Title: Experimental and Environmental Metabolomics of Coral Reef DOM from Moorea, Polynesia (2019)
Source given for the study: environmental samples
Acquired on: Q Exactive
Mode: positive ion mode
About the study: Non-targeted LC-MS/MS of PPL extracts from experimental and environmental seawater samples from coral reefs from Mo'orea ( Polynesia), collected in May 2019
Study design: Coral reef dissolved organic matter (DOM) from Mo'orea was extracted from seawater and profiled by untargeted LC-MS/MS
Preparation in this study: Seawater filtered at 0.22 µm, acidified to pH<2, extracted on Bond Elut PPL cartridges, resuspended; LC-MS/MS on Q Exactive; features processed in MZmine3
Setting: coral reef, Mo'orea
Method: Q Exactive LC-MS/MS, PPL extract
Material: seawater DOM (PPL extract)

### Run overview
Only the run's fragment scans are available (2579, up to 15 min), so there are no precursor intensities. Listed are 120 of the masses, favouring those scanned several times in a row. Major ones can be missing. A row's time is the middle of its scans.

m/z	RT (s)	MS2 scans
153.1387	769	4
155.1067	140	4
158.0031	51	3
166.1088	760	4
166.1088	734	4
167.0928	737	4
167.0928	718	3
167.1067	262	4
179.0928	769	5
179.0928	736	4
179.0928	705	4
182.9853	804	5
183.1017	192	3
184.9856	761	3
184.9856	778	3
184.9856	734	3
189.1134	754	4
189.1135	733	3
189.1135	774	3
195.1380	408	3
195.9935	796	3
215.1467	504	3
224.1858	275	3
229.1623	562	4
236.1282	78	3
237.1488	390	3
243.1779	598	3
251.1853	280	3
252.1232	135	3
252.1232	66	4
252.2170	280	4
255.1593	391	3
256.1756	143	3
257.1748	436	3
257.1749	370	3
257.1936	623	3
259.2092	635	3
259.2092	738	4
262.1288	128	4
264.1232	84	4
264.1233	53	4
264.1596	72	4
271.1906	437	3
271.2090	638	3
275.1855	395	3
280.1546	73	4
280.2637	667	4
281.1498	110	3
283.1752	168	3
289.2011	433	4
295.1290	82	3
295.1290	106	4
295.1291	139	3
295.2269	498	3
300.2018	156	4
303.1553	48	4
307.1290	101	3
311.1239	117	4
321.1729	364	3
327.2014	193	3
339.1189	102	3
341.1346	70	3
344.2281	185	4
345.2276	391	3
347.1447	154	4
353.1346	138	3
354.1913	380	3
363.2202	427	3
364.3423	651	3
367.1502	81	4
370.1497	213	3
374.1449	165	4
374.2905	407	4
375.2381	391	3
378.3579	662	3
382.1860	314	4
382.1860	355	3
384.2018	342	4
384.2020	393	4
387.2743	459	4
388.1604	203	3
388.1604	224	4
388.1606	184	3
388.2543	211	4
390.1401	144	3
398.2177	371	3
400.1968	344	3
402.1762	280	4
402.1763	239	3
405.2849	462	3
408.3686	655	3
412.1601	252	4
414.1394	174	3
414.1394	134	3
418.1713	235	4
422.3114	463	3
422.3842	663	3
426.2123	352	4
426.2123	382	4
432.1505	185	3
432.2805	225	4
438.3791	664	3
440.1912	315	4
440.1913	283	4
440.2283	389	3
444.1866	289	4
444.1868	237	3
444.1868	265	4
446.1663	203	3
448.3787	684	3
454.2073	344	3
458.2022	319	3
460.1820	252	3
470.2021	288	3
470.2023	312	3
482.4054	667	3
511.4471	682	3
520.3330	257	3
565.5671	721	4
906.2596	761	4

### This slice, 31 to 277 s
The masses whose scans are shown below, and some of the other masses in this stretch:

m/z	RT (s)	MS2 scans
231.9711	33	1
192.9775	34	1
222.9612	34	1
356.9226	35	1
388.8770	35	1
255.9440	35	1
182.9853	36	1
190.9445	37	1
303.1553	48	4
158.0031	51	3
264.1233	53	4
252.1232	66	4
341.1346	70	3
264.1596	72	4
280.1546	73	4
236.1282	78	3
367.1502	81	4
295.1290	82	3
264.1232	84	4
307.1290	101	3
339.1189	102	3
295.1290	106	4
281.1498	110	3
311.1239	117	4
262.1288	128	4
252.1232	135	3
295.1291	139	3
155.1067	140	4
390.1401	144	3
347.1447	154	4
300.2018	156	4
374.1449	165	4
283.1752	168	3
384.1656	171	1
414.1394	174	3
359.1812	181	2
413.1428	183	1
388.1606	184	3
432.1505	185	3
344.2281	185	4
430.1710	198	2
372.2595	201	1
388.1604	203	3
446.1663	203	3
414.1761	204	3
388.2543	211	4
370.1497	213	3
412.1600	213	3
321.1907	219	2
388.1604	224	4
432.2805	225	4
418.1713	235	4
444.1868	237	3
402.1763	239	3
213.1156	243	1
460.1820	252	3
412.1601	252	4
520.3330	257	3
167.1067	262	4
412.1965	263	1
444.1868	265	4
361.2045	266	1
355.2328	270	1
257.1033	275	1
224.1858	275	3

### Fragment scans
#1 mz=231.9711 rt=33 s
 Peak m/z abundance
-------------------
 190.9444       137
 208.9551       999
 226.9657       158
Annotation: Reads as inorganic or metal-containing ion. Estimated probability 0.80.

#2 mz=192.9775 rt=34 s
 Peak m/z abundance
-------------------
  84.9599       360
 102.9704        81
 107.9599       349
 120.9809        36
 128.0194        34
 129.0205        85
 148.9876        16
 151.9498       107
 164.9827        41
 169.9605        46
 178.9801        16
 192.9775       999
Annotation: Likely calcium adduct ion: CaC3H4N3O3Na+. Estimated probability 0.76.

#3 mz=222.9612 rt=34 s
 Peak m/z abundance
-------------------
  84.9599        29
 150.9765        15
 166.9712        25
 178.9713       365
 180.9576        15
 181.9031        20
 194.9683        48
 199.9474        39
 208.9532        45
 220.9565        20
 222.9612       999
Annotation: Reads as inorganic or metal-containing ion. This scan alone may not settle the call. Estimated probability 0.78.

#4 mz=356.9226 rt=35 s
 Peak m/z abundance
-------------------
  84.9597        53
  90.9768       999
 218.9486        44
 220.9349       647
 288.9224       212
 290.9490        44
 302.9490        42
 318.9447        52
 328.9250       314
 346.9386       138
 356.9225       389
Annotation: Reads as inorganic or metal-containing ion. Estimated probability 0.80.

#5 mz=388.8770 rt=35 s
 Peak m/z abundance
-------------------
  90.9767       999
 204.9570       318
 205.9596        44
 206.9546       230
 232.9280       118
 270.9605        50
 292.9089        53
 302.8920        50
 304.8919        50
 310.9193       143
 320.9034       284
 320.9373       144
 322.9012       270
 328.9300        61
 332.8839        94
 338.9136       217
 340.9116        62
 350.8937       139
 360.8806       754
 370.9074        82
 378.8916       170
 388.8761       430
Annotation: Reads as inorganic or metal-containing ion. Estimated probability 0.80.

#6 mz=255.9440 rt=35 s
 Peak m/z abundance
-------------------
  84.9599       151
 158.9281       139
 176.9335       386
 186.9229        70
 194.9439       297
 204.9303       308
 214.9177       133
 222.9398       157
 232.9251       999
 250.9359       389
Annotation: Reads as inorganic or metal-containing ion. Estimated probability 0.80.

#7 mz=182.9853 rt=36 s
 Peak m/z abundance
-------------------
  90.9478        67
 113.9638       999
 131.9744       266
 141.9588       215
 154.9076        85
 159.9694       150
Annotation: Reads as inorganic or metal-containing ion. Estimated probability 0.80.

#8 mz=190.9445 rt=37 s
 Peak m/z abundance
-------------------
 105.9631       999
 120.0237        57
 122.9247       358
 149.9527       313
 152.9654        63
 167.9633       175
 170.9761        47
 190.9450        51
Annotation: Reads as inorganic or metal-containing ion. Estimated probability 0.80.

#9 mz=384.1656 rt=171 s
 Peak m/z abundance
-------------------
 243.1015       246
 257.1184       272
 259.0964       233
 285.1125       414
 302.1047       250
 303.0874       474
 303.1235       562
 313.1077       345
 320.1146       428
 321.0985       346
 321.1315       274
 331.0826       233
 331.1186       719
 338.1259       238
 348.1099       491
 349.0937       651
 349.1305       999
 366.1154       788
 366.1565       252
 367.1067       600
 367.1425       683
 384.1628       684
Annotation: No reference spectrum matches. No formula scored well.

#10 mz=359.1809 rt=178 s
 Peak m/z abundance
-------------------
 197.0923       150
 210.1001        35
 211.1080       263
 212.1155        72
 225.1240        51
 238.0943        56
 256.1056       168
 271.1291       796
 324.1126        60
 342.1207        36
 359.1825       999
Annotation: Ion formula probably C16H27N2O7+. This scan alone may not settle the call. Estimated probability 0.73.
Peak formulas, by exact mass: m/z 197.0923 C9H13N2O3+; m/z 211.1080 C10H15N2O3+; m/z 225.1240 C11H17N2O3+; m/z 256.1056 C11H16N2O5+•; m/z 271.1291 C12H19N2O5+; m/z 359.1825 C16H27N2O7+ (precursor)

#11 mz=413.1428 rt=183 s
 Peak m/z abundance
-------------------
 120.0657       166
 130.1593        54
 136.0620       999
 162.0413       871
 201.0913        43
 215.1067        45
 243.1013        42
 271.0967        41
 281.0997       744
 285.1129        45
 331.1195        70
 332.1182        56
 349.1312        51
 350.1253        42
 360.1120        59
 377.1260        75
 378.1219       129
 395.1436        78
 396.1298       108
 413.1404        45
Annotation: [M+H]+ of C15H20N6O8, probably N6-Threonylcarbamoyladenosine, CC(O)C(NC(=O)Nc1ncnc2c1ncn2C1OC(CO)C(O)C1O)C(=O)O. Estimated probability 0.72. Likely class: Purine nucleosides.
Peak formulas, by exact mass: m/z 120.0657 C4H10NO3+ (piece *NC(C(=O)O)C(C)O); m/z 136.0620 C5H6N5+ protonated adenine; m/z 162.0413 C6H4N5O+; m/z 281.0997 C10H13N6O4+ (piece *n1cnc2c(NC(=O)NC(C(=O)O)C(C)O)ncnc21); m/z 413.1404 C15H21N6O8+ (precursor)
Candidates for C15H20N6O8 [M+H]+, with the chance of each: N6-Threonylcarbamoyladenosine, CC(O)C(NC(=O)Nc1ncnc2c1ncn2C1OC(CO)C(O)C1O)C(=O)O: 0.72; not listed: 0.28

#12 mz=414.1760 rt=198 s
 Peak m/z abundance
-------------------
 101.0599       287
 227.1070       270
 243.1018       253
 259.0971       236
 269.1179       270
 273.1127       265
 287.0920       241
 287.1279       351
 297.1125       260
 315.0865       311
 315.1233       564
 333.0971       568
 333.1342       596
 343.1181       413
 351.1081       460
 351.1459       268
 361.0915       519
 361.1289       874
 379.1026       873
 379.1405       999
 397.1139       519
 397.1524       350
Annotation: Ion C19H28NO9+, likely [M+NH4]+ of C19H24O9; structure open. Estimated probability 0.99.
Peak formulas, by exact mass: m/z 101.0599 C5H9O2+; m/z 227.1070 C15H15O2+; m/z 269.1179 C17H17O3+; m/z 273.1127 C16H17O4+; m/z 287.0920 C16H15O5+; m/z 287.1279 C17H19O4+; m/z 297.1125 C18H17O4+; m/z 315.0865 C17H15O6+; m/z 315.1233 C18H19O5+; m/z 333.0971 C17H17O7+; m/z 333.1342 C18H21O6+; m/z 343.1181 C19H19O6+; m/z 351.1081 C17H19O8+; m/z 361.1289 C19H21O7+

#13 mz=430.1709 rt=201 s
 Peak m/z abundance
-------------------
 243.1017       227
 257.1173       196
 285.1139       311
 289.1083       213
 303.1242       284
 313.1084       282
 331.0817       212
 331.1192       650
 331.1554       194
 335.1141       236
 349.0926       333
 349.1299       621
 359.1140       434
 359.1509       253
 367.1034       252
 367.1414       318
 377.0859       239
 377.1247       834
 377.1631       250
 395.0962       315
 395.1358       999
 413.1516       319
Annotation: Ion C19H28NO10+, likely [M+NH4]+ of C19H24O10; structure open.

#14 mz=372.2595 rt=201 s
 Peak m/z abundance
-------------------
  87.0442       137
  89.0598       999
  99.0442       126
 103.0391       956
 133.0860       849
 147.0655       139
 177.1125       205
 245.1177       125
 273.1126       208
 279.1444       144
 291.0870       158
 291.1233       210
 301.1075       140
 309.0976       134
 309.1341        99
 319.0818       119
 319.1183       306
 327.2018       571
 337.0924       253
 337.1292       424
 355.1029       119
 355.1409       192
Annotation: Ion C16H38NO8+, likely [M+NH4]+ of C16H34O8; structure open. Estimated probability 0.87. Likely class: Organooxygen compounds.
Peak formulas, by exact mass: m/z 87.0442 C4H7O2+; m/z 89.0598 C4H9O2+; m/z 99.0442 C5H7O2+; m/z 103.0391 C4H7O3+; m/z 133.0860 C6H13O3+; m/z 147.0655 C6H11O4+; m/z 177.1125 C8H17O4+; m/z 327.2018 C14H31O8+
Candidates for C16H34O8 [M+NH4]+, with the chance of each: CCOCCOCCOCCOCCOCCOCCOCCO: 0.20; not listed: 0.80

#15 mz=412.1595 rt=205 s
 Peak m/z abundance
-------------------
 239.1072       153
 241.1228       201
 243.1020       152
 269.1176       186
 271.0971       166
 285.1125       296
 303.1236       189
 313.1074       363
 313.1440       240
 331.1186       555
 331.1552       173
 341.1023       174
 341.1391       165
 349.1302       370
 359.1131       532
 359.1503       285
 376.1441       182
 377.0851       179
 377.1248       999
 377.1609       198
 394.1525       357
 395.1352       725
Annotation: Ion C19H26NO9+, likely [M+NH4]+ of C19H22O9; structure open. Estimated probability 0.95.
Peak formulas, by exact mass: m/z 239.1072 C16H15O2+; m/z 241.1228 C16H17O2+; m/z 243.1020 C15H15O3+; m/z 269.1176 C17H17O3+; m/z 271.0971 C16H15O4+; m/z 285.1125 C17H17O4+; m/z 303.1236 C17H19O5+; m/z 313.1074 C18H17O5+; m/z 331.1186 C18H19O6+; m/z 341.1023 C19H17O6+; m/z 359.1131 C19H19O7+; m/z 395.1352 C19H23O9+

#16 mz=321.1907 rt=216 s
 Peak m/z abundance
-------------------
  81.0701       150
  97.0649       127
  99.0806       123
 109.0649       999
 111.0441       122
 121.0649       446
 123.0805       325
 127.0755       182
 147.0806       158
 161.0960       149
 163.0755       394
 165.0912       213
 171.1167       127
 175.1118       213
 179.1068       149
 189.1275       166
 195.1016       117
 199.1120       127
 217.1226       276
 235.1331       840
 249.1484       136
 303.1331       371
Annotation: Ion C15H29O7+, likely [M+H]+ of C15H28O7; structure open. Estimated probability 0.84.
Peak formulas, by exact mass: m/z 81.0701 C6H9+; m/z 97.0649 C6H9O+; m/z 99.0806 C6H11O+; m/z 109.0649 C7H9O+; m/z 111.0441 C6H7O2+; m/z 121.0649 C8H9O+; m/z 123.0805 C8H11O+; m/z 127.0755 C7H11O2+; m/z 147.0806 C10H11O+; m/z 161.0960 C11H13O+; m/z 163.0755 C10H11O2+; m/z 165.0912 C10H13O2+; m/z 171.1167 C13H15+; m/z 175.1118 C12H15O+; m/z 189.1275 C13H17O+; m/z 217.1226 C14H17O2+; m/z 235.1331 C14H19O3+; m/z 249.1484 C15H21O3+

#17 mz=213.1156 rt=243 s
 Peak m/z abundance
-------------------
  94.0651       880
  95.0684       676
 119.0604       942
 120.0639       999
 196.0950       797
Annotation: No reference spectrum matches. No formula scored well. By mass alone: 94.0651 C6H8N+.

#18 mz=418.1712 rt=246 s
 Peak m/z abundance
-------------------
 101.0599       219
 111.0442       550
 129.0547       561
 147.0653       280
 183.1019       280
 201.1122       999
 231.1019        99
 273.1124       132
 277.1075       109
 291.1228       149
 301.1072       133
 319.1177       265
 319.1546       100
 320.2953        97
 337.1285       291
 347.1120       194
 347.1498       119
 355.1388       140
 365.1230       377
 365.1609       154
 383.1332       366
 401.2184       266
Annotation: Ion C18H28NO10+, likely [M+NH4]+ of C18H24O10; structure open. This scan alone may not settle the call. Estimated probability 0.89.
Peak formulas, by exact mass: m/z 101.0599 C5H9O2+; m/z 111.0442 C6H7O2+; m/z 129.0547 C6H9O3+; m/z 147.0653 C6H11O4+; m/z 183.1019 C10H15O3+; m/z 201.1122 C10H17O4+; m/z 273.1124 C16H17O4+; m/z 277.1075 C15H17O5+; m/z 291.1228 C16H19O5+; m/z 301.1072 C17H17O5+; m/z 319.1177 C17H19O6+; m/z 337.1285 C17H21O7+; m/z 347.1120 C18H19O7+; m/z 355.1388 C17H23O8+; m/z 365.1230 C18H21O8+; m/z 383.1332 C18H23O9+

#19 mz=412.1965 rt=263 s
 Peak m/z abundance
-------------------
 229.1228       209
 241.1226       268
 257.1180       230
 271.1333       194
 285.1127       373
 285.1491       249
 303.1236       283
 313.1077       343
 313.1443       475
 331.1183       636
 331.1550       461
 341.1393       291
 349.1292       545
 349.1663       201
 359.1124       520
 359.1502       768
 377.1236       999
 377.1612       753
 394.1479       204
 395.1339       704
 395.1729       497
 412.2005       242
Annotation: Ion C20H30NO8+, likely [M+NH4]+ of C20H26O8; structure open. Estimated probability 0.95.
Peak formulas, by exact mass: m/z 229.1228 C15H17O2+; m/z 271.1333 C17H19O3+; m/z 285.1127 C17H17O4+; m/z 285.1491 C18H21O3+; m/z 303.1236 C17H19O5+; m/z 313.1077 C18H17O5+; m/z 313.1443 C19H21O4+; m/z 331.1183 C18H19O6+; m/z 331.1550 C19H23O5+; m/z 341.1393 C20H21O5+; m/z 349.1292 C18H21O7+; m/z 359.1502 C20H23O6+; m/z 412.2005 C20H30NO8+ (precursor)

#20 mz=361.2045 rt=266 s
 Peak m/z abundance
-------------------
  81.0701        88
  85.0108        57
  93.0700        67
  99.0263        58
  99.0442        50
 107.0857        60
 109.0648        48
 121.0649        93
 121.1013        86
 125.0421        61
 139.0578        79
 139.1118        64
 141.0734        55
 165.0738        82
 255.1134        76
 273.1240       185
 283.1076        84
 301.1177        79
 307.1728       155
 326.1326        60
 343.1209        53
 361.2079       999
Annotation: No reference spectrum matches. No formula scored well. Losses from the precursor: 3 H2O to 307.1728. By mass alone: 139.1118 C9H15O+, 121.1013 C9H13+, 121.0649 C8H9O+, 109.0648 C7H9O+, 107.0857 C8H11+, 99.0442 C5H7O2+, 93.0700 C7H9+, 81.0701 C6H9+.

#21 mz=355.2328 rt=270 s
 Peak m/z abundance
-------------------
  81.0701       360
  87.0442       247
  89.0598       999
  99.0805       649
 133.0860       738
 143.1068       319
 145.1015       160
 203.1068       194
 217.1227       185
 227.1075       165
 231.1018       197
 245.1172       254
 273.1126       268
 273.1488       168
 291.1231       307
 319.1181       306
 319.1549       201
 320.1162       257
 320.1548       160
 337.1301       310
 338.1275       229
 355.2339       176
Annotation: Ion C16H35O8+, likely [M+H]+ of C16H34O8; structure open. Estimated probability 0.92. Likely class: Organooxygen compounds. This scan alone may not settle the call.
Peak formulas, by exact mass: m/z 81.0701 C6H9+; m/z 87.0442 C4H7O2+; m/z 89.0598 C4H9O2+; m/z 99.0805 C6H11O+; m/z 133.0860 C6H13O3+; m/z 143.1068 C8H15O2+; m/z 145.1015 C11H13+; m/z 355.2339 C16H35O8+ (precursor)
Candidates for C16H34O8 [M+H]+, with the chance of each: CCC(CO)(COCCOCCO)COCCOCCOCCO (in silico): 0.13; not listed: 0.87

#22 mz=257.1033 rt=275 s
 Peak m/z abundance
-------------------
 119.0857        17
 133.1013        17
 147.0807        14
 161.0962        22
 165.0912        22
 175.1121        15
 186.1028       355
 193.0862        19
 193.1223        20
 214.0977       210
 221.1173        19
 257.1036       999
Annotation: Tentatively Lumiflavin, Cc1cc2nc3c(O)nc(=O)nc-3n(C)c2cc1C or a related isomer (C13H12N4O2, [M+H]+). Estimated probability 0.52.
Peak formulas, by exact mass: m/z 119.0857 C9H11+; m/z 133.1013 C10H13+; m/z 147.0807 C10H11O+; m/z 161.0962 C11H13O+; m/z 186.1028 C11H12N3+; m/z 214.0977 C12H12N3O+; m/z 257.1036 C13H13N4O2+ (precursor)
Candidates for C13H12N4O2 [M+H]+, with the chance of each: Lumiflavin, Cc1cc2nc3c(O)nc(=O)nc-3n(C)c2cc1C: 0.18; not listed: 0.82

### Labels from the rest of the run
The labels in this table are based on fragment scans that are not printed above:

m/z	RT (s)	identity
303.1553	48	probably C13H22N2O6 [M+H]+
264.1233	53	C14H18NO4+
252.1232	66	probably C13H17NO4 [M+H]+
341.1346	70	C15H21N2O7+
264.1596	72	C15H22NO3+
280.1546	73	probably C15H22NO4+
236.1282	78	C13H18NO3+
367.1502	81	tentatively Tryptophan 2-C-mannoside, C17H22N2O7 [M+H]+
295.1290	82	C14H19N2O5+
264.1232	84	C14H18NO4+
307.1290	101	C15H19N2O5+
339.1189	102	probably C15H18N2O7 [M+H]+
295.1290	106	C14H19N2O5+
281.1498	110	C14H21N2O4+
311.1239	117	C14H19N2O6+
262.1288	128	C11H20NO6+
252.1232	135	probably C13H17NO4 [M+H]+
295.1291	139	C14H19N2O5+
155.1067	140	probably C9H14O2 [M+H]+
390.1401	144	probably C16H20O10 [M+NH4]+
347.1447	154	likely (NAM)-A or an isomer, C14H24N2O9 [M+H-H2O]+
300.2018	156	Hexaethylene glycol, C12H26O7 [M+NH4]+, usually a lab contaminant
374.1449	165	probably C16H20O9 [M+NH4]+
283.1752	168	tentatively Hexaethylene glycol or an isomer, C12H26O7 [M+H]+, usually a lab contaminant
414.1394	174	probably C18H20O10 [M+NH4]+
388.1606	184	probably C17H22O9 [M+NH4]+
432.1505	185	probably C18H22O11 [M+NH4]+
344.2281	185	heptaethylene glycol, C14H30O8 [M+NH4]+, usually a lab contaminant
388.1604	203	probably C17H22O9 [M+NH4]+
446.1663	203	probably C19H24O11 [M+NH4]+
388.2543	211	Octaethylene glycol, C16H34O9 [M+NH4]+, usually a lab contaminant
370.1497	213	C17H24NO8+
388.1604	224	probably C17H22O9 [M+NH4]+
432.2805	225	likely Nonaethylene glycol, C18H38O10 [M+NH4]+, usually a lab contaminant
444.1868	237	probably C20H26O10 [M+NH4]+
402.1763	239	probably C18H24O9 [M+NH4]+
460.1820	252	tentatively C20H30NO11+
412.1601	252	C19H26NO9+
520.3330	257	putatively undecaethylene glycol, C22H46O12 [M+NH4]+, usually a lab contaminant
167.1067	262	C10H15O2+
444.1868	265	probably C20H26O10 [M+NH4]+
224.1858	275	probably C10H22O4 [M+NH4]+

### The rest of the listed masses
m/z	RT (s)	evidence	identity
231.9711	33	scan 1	probably an inorganic or metal-containing ion
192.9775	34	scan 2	probably a calcium adduct ion
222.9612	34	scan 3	probably an inorganic or metal-containing ion
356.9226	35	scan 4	probably an inorganic or metal-containing ion
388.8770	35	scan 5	probably an inorganic or metal-containing ion
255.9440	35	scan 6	probably an inorganic or metal-containing ion
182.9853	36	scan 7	probably an inorganic or metal-containing ion
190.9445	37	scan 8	probably an inorganic or metal-containing ion
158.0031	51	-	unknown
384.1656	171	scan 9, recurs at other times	unknown (perhaps background, or a peak's tail)
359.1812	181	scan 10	tentatively C16H27N2O7+
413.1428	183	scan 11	likely N6-Threonylcarbamoyladenosine, C15H20N6O8 [M+H]+
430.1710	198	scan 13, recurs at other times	probably C19H24O10 [M+NH4]+ (perhaps background, or a peak's tail)
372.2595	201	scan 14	probably C16H34O8 [M+NH4]+
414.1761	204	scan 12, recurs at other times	probably C19H24O9 [M+NH4]+ (perhaps background, or a peak's tail)
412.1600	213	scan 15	probably C19H22O9 [M+NH4]+
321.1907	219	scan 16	probably C15H28O7 [M+H]+
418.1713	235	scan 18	probably C18H24O10 [M+NH4]+
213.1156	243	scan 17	unknown
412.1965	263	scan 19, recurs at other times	probably C20H26O8 [M+NH4]+ (perhaps background, or a peak's tail)
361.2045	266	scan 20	unknown
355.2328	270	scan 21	probably C16H34O8 [M+H]+
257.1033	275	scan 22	tentatively Lumiflavin or an isomer, C13H12N4O2 [M+H]+